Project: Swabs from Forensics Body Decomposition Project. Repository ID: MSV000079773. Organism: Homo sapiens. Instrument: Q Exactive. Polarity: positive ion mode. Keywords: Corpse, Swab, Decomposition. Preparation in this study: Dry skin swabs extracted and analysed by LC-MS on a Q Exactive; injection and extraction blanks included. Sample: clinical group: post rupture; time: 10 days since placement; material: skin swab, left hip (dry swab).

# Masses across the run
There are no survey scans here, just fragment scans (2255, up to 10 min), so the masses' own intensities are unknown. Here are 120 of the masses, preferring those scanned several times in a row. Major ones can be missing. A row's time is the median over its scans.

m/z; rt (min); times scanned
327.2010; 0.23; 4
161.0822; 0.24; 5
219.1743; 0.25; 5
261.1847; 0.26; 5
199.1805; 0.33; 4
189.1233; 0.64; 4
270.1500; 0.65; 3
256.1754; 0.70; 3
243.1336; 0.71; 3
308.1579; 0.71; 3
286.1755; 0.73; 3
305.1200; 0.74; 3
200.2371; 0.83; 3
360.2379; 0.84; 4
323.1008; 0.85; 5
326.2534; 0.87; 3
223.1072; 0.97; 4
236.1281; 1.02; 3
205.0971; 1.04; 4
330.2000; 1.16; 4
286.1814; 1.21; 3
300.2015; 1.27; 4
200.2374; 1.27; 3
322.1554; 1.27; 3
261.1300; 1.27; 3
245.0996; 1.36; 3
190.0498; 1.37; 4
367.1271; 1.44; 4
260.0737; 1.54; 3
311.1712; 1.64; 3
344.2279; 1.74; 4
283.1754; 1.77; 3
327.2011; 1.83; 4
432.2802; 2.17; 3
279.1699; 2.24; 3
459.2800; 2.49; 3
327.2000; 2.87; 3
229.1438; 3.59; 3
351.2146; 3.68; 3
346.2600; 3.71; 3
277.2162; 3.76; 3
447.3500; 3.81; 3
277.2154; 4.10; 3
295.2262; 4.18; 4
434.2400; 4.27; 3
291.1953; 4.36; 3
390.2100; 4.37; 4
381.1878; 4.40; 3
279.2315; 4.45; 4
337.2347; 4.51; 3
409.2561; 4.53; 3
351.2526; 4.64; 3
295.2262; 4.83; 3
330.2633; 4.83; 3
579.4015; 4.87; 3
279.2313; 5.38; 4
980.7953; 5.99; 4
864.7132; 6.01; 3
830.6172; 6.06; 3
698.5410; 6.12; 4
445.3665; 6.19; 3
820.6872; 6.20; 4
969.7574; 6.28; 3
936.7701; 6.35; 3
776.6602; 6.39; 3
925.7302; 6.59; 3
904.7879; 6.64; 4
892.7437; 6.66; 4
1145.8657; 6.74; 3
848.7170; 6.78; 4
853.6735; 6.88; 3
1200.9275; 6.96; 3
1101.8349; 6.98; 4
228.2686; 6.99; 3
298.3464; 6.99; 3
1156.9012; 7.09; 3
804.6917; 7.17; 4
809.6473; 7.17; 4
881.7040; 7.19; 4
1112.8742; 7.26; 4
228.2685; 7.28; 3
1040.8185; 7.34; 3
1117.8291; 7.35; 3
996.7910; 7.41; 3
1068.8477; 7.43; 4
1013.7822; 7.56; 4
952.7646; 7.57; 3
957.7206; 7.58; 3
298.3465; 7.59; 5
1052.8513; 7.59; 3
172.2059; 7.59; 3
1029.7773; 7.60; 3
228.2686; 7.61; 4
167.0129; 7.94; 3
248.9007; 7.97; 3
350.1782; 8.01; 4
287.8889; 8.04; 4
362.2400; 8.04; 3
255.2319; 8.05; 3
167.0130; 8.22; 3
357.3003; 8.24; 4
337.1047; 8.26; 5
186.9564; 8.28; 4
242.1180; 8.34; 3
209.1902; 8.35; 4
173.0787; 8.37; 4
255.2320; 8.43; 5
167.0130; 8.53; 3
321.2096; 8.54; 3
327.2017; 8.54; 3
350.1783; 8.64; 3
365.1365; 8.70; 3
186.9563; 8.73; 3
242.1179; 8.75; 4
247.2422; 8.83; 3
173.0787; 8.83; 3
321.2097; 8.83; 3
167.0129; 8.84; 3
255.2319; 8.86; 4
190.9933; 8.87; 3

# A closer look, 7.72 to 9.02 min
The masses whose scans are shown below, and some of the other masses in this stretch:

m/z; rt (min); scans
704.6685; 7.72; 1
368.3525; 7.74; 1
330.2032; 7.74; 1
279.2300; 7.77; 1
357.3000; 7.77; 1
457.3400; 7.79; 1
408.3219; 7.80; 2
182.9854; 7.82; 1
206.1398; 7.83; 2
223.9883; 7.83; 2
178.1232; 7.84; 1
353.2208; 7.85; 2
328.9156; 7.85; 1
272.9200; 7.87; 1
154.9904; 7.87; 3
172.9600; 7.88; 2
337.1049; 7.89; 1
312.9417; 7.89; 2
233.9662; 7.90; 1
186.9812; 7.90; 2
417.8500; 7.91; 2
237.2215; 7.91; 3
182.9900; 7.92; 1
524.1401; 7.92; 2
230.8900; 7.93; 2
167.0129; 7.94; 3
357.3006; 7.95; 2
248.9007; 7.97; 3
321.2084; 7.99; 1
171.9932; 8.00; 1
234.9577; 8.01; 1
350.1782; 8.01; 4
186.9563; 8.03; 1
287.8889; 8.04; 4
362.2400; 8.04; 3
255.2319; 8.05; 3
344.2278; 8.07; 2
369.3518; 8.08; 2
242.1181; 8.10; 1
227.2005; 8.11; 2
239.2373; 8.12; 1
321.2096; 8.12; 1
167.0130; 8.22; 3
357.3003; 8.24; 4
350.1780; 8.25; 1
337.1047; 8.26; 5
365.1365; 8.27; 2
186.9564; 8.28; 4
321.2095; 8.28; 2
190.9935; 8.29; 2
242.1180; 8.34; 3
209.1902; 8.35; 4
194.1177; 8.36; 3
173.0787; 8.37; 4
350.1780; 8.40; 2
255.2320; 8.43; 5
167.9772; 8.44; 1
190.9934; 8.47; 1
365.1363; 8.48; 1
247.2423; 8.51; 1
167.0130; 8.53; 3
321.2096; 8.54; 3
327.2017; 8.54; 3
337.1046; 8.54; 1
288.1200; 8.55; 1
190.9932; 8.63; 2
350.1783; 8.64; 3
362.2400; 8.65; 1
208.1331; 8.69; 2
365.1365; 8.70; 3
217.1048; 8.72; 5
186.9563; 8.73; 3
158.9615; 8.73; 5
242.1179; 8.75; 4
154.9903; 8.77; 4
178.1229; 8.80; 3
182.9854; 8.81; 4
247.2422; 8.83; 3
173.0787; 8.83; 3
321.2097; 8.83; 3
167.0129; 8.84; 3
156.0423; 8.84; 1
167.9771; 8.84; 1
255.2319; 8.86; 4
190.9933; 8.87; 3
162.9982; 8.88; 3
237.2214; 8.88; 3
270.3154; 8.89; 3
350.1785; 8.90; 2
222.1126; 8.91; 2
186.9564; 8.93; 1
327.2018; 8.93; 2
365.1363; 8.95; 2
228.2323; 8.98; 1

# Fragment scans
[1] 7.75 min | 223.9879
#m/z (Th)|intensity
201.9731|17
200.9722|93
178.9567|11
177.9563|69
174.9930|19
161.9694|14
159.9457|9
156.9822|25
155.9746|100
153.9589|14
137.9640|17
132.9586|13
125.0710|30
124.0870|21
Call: Reads as inorganic or metal-containing ion. (p = 0.80)

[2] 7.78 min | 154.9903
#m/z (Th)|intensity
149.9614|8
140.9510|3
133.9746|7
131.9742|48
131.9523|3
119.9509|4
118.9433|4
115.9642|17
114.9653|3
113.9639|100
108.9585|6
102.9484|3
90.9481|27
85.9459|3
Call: Reads as inorganic or metal-containing ion. (p = 0.80)

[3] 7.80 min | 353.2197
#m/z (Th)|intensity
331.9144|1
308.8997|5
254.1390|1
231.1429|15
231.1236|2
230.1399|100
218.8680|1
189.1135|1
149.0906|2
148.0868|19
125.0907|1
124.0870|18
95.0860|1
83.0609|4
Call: Likely magnesium adduct ion: MgC13H35N3O4S+. (p = 0.71)

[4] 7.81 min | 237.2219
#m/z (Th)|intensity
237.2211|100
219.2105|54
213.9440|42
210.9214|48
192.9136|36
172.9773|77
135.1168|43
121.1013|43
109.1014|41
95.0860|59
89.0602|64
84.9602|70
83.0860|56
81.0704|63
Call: By mass alone: 135.1168 C10H15+, 121.1013 C9H13+, 109.1014 C8H13+, 95.0860 C7H11+, 83.0860 C6H11+, 81.0704 C6H9+. No formula scored well. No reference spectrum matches.

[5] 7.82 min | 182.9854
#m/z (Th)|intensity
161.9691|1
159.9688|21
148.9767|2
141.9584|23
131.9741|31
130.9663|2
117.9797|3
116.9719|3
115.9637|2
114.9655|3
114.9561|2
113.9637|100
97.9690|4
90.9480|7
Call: Reads as inorganic or metal-containing ion. (p = 0.80)

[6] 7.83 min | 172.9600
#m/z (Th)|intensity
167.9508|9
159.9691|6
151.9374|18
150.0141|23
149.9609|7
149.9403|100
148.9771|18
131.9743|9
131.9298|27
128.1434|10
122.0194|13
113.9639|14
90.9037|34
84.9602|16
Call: Reads as inorganic or metal-containing ion. (p = 0.80)

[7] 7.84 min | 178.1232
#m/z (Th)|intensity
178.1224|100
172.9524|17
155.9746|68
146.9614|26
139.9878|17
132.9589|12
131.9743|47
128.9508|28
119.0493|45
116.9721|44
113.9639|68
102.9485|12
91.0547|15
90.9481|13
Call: Best ion formula, uncertain: C11H16NO+. Much of the strong signal is not assigned to this ion.

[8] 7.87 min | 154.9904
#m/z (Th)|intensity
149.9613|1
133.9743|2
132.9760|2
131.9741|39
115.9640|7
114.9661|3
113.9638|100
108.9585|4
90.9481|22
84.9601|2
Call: Reads as inorganic or metal-containing ion. (p = 0.80)

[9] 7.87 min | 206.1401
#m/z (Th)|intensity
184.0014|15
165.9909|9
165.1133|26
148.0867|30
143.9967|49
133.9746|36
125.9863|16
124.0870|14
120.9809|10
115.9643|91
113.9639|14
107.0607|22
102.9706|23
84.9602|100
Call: Best ion formula, uncertain: C10H16N5+. This scan alone may not settle the call. Much of the strong signal is not assigned to this ion.

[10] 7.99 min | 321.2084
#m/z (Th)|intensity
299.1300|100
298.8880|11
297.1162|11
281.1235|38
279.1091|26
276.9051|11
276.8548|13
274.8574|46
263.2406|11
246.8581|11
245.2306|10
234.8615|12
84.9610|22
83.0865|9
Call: By mass alone: 83.0865 C6H11+. No formula scored well. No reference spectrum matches.

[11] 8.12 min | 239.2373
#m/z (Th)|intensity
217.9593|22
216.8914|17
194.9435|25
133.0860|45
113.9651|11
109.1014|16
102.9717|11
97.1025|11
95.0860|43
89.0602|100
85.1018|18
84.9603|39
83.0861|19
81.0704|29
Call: By mass alone: 109.1014 C8H13+, 95.0860 C7H11+, 85.1018 C6H13+, 83.0861 C6H11+, 81.0704 C6H9+. No formula scored well. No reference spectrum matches.

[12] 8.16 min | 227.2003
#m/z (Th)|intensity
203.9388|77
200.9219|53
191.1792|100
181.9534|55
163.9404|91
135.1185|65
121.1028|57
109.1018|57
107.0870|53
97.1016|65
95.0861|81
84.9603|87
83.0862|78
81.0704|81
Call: Precursor loses 2 H2O to 191.1792. By mass alone: 109.1018 C8H13+, 97.1016 C7H13+, 95.0861 C7H11+, 83.0862 C6H11+, 81.0704 C6H9+. No formula scored well. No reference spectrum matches.

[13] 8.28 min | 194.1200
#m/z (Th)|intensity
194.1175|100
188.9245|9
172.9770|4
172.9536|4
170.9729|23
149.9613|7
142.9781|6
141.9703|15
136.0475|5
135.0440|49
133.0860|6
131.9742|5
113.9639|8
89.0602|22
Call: Composition C11H16NO2+; not identified further.

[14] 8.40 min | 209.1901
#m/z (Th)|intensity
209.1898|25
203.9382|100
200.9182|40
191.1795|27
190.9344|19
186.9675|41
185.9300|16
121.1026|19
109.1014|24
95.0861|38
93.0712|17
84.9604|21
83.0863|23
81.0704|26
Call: C14H25O+; most likely C14H24O as [M+H]+. No structure assigned.

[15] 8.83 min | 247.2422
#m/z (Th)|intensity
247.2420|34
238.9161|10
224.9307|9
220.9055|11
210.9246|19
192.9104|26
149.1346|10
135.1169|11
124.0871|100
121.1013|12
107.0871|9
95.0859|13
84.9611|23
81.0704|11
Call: Composition C18H31+; not identified further. Another ion of the same compound would help confirm this. Much of the strong signal is not assigned to this ion.

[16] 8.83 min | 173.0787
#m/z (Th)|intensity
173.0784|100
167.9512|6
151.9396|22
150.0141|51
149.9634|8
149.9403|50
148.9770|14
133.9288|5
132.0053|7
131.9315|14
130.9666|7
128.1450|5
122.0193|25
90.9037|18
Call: Best ion formula, uncertain: C6H14NaO4+. This spectrum alone may not be enough to confirm it. Much of the strong signal is not assigned to this ion.

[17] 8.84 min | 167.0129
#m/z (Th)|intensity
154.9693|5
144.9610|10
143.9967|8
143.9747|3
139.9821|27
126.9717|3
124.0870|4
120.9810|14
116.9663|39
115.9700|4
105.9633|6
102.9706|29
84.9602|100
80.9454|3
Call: Reads as inorganic or metal-containing ion. (p = 0.80)

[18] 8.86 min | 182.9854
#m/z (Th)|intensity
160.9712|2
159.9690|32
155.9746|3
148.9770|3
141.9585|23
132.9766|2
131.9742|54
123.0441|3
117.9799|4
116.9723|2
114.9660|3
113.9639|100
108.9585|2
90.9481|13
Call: Reads as inorganic or metal-containing ion. (p = 0.80)

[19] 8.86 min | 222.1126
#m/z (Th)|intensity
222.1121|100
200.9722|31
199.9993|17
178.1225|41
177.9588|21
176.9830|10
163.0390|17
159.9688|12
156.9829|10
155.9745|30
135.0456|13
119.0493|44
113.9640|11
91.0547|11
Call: Composition C12H16NO3+; not identified further.

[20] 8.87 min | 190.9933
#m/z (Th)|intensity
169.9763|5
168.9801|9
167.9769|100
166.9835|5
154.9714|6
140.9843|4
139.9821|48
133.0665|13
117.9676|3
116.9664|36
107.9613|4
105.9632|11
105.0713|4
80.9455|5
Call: Reads as inorganic or metal-containing ion. (p = 0.80)

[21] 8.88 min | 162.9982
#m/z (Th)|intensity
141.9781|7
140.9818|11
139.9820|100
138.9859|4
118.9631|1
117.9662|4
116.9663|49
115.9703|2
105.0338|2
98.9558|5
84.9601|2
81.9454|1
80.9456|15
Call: Reads as inorganic or metal-containing ion. (p = 0.80)

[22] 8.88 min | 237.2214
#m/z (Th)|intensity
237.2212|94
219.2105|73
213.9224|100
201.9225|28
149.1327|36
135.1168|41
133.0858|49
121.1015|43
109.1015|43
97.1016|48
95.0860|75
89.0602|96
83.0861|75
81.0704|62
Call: Best ion formula, uncertain: C16H29O+.

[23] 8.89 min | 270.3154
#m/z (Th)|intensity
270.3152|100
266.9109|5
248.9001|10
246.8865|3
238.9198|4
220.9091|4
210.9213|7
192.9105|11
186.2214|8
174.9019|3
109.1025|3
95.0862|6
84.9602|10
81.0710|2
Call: Best ion formula, uncertain: C18H40N+. This spectrum alone may not be enough to confirm it.

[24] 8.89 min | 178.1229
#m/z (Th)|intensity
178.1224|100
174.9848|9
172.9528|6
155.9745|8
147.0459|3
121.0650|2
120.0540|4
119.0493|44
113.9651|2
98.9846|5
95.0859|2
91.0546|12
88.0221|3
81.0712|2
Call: Best ion formula, uncertain: C11H16NO+. (p = 0.87).
Fragment ions: 91.0546 C7H7+ | 95.0859 C7H11+ | 119.0493 C8H7O+ | 121.0650 C8H9O+ | 178.1224 C11H16NO+ precursor

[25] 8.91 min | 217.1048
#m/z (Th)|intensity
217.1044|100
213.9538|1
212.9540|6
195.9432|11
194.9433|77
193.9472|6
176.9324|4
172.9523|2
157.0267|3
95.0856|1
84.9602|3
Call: Reads as inorganic or metal-containing ion. (p = 0.80)

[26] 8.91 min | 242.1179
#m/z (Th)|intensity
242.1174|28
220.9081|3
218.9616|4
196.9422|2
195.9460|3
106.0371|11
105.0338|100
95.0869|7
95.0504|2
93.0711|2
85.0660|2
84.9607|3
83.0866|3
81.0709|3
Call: Candidate ion formulas, none certain: C15H16NO2+ 0.73. Top candidate: [M+H]+ of C15H15NO2. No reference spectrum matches.

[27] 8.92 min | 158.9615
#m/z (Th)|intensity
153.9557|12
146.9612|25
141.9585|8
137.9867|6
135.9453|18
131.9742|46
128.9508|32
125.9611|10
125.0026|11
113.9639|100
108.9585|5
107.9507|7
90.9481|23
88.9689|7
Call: Reads as salt cluster ion. (p = 0.80)

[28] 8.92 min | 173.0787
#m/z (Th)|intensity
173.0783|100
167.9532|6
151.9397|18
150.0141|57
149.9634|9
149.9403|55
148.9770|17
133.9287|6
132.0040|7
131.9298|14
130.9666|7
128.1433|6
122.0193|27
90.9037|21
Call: Best ion formula, uncertain: C6H14NaO4+. This spectrum alone may not be enough to confirm it. Much of the strong signal is not assigned to this ion.

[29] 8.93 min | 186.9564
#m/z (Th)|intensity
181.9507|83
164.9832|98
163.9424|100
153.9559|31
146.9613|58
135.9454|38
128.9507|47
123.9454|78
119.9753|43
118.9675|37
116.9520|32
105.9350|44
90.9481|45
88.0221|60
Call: Reads as inorganic or metal-containing ion. (p = 0.80)

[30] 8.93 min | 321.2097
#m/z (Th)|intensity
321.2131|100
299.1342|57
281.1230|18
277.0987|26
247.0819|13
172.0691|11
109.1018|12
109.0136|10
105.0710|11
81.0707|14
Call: By mass alone: 109.1018 C8H13+, 105.0710 C8H9+, 81.0707 C6H9+. No formula scored well. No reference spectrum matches.

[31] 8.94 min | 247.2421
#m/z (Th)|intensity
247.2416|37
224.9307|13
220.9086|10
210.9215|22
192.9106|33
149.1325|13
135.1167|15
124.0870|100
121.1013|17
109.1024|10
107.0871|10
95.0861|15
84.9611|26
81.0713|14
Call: Best ion formula, uncertain: C18H31+. Another ion of the same compound would help confirm this. Much of the strong signal is not assigned to this ion.

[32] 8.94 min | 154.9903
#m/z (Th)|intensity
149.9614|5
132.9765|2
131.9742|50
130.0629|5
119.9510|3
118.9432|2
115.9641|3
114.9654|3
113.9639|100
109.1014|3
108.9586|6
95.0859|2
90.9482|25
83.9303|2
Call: Reads as inorganic or metal-containing ion. (p = 0.80)

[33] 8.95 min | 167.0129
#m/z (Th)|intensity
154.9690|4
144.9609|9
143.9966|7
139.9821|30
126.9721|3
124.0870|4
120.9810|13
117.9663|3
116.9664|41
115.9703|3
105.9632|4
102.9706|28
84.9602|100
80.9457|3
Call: Reads as inorganic or metal-containing ion. (p = 0.80)

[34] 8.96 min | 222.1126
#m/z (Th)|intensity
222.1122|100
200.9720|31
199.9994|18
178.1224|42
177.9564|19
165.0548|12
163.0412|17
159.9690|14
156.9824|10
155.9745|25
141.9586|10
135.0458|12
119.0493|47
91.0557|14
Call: Composition C12H16NO3+; not identified further.

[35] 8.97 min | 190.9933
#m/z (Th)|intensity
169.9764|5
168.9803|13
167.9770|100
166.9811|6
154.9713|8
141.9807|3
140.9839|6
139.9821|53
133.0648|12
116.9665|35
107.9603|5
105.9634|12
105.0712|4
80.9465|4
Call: Reads as inorganic or metal-containing ion. (p = 0.80)

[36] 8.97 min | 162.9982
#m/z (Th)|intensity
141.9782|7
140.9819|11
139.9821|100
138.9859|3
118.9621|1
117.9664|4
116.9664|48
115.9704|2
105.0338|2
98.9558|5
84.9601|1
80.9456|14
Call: Reads as inorganic or metal-containing ion. (p = 0.80)

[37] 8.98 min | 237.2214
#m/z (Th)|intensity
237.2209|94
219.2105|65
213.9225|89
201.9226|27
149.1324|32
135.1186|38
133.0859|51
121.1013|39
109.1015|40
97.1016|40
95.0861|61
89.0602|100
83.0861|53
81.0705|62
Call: Best ion formula, uncertain: C16H29O+.

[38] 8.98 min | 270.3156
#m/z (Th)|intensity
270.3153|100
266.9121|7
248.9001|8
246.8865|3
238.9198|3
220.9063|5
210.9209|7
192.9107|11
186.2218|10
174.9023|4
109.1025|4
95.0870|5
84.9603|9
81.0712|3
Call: Best ion formula, uncertain: C18H40N+. This spectrum alone may not be enough to confirm it.

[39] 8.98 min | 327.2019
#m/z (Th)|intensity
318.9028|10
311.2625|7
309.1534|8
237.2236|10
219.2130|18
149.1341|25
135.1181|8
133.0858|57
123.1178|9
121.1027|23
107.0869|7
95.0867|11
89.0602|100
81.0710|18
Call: [M+H]+ of C14H30O8, probably heptaethylene glycol, OCCOCCOCCOCCOCCOCCOCCO. (p = 0.79).
Fragment ions: 89.0602 C4H9O2+ (piece *CCOCCO) | 123.1178 C9H15+
Structure candidates for C14H30O8 [M+H]+, most likely first: 0.79 heptaethylene glycol, OCCOCCOCCOCCOCCOCCOCCO | 0.21 other

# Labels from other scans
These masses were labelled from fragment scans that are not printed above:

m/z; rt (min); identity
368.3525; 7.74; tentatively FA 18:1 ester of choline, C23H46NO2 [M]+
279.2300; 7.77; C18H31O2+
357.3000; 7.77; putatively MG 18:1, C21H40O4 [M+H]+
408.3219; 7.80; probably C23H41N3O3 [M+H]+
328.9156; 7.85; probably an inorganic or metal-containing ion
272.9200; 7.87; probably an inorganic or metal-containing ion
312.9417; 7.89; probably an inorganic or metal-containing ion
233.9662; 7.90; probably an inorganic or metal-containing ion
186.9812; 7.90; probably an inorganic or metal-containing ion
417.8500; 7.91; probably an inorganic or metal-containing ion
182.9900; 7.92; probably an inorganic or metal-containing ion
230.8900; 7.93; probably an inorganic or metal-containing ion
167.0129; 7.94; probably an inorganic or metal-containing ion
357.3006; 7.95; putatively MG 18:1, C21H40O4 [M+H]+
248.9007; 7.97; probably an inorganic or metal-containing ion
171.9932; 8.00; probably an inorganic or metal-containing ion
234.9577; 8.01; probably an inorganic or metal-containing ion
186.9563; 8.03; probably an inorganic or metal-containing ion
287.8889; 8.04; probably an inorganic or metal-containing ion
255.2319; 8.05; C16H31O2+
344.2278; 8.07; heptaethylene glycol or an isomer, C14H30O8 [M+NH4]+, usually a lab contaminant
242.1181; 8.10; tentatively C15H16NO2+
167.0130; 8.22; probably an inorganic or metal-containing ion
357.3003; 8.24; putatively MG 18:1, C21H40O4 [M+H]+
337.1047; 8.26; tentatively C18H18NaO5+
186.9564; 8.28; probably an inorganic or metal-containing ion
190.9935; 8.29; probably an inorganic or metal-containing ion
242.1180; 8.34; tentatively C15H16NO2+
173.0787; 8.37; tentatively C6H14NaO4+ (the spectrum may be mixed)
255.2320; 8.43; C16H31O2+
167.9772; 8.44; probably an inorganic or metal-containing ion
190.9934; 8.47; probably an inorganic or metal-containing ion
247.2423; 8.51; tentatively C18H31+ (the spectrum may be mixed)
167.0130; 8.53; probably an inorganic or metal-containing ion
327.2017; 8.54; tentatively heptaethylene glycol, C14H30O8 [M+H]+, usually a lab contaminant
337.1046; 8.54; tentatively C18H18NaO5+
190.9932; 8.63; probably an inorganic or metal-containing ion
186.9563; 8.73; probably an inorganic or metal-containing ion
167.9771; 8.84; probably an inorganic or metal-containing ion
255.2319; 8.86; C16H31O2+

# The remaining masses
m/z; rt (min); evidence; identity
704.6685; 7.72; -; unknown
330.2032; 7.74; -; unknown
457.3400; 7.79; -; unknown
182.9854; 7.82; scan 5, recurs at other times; probably an inorganic or metal-containing ion (perhaps background, or a peak's tail)
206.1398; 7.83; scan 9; tentatively C10H16N5+ (the spectrum may be mixed)
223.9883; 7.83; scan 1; probably an inorganic or metal-containing ion
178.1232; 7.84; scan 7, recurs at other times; tentatively C11H16NO+ (the spectrum may be mixed) (perhaps background, or a peak's tail)
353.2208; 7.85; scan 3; probably a magnesium adduct ion
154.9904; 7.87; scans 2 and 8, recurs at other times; probably an inorganic or metal-containing ion (perhaps background, or a peak's tail)
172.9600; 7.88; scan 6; probably an inorganic or metal-containing ion
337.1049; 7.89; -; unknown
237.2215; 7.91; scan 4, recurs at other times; unknown (perhaps background, or a peak's tail)
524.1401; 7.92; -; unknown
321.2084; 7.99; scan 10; unknown
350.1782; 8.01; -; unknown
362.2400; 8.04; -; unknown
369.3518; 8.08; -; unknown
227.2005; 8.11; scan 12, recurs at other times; unknown (perhaps background, or a peak's tail)
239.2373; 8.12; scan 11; unknown
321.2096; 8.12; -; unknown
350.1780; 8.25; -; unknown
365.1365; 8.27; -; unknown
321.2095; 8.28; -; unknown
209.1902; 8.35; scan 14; probably C14H24O [M+H]+
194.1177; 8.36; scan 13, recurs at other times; probably C11H16NO2+ (perhaps background, or a peak's tail)
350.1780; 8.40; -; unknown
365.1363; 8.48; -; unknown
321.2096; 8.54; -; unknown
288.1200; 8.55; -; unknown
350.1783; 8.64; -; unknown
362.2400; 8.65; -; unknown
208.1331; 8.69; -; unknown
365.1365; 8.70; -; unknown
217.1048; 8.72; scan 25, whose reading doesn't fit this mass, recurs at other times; unknown (perhaps background, or a peak's tail)
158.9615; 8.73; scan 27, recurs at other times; probably a salt cluster ion (perhaps background, or a peak's tail)
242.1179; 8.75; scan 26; unknown
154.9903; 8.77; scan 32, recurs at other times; probably an inorganic or metal-containing ion (perhaps background, or a peak's tail)
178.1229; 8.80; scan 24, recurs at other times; tentatively C11H16NO+ (perhaps background, or a peak's tail)
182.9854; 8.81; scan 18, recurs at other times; probably an inorganic or metal-containing ion (perhaps background, or a peak's tail)
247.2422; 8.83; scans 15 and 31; probably C18H31+ (the spectrum may be mixed)
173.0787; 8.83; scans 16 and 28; tentatively C6H14NaO4+ (the spectrum may be mixed)
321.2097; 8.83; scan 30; unknown
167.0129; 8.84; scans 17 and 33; probably an inorganic or metal-containing ion
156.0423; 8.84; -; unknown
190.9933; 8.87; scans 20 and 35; probably an inorganic or metal-containing ion
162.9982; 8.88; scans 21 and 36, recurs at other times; probably an inorganic or metal-containing ion (perhaps background, or a peak's tail)
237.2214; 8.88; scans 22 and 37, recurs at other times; tentatively C16H29O+ (perhaps background, or a peak's tail)
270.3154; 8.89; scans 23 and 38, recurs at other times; tentatively C18H40N+ (perhaps background, or a peak's tail)
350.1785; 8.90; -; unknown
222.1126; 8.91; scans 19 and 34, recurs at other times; probably C12H16NO3+ (perhaps background, or a peak's tail)
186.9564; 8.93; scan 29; probably an inorganic or metal-containing ion
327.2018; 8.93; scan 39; likely heptaethylene glycol, C14H30O8 [M+H]+, usually a lab contaminant
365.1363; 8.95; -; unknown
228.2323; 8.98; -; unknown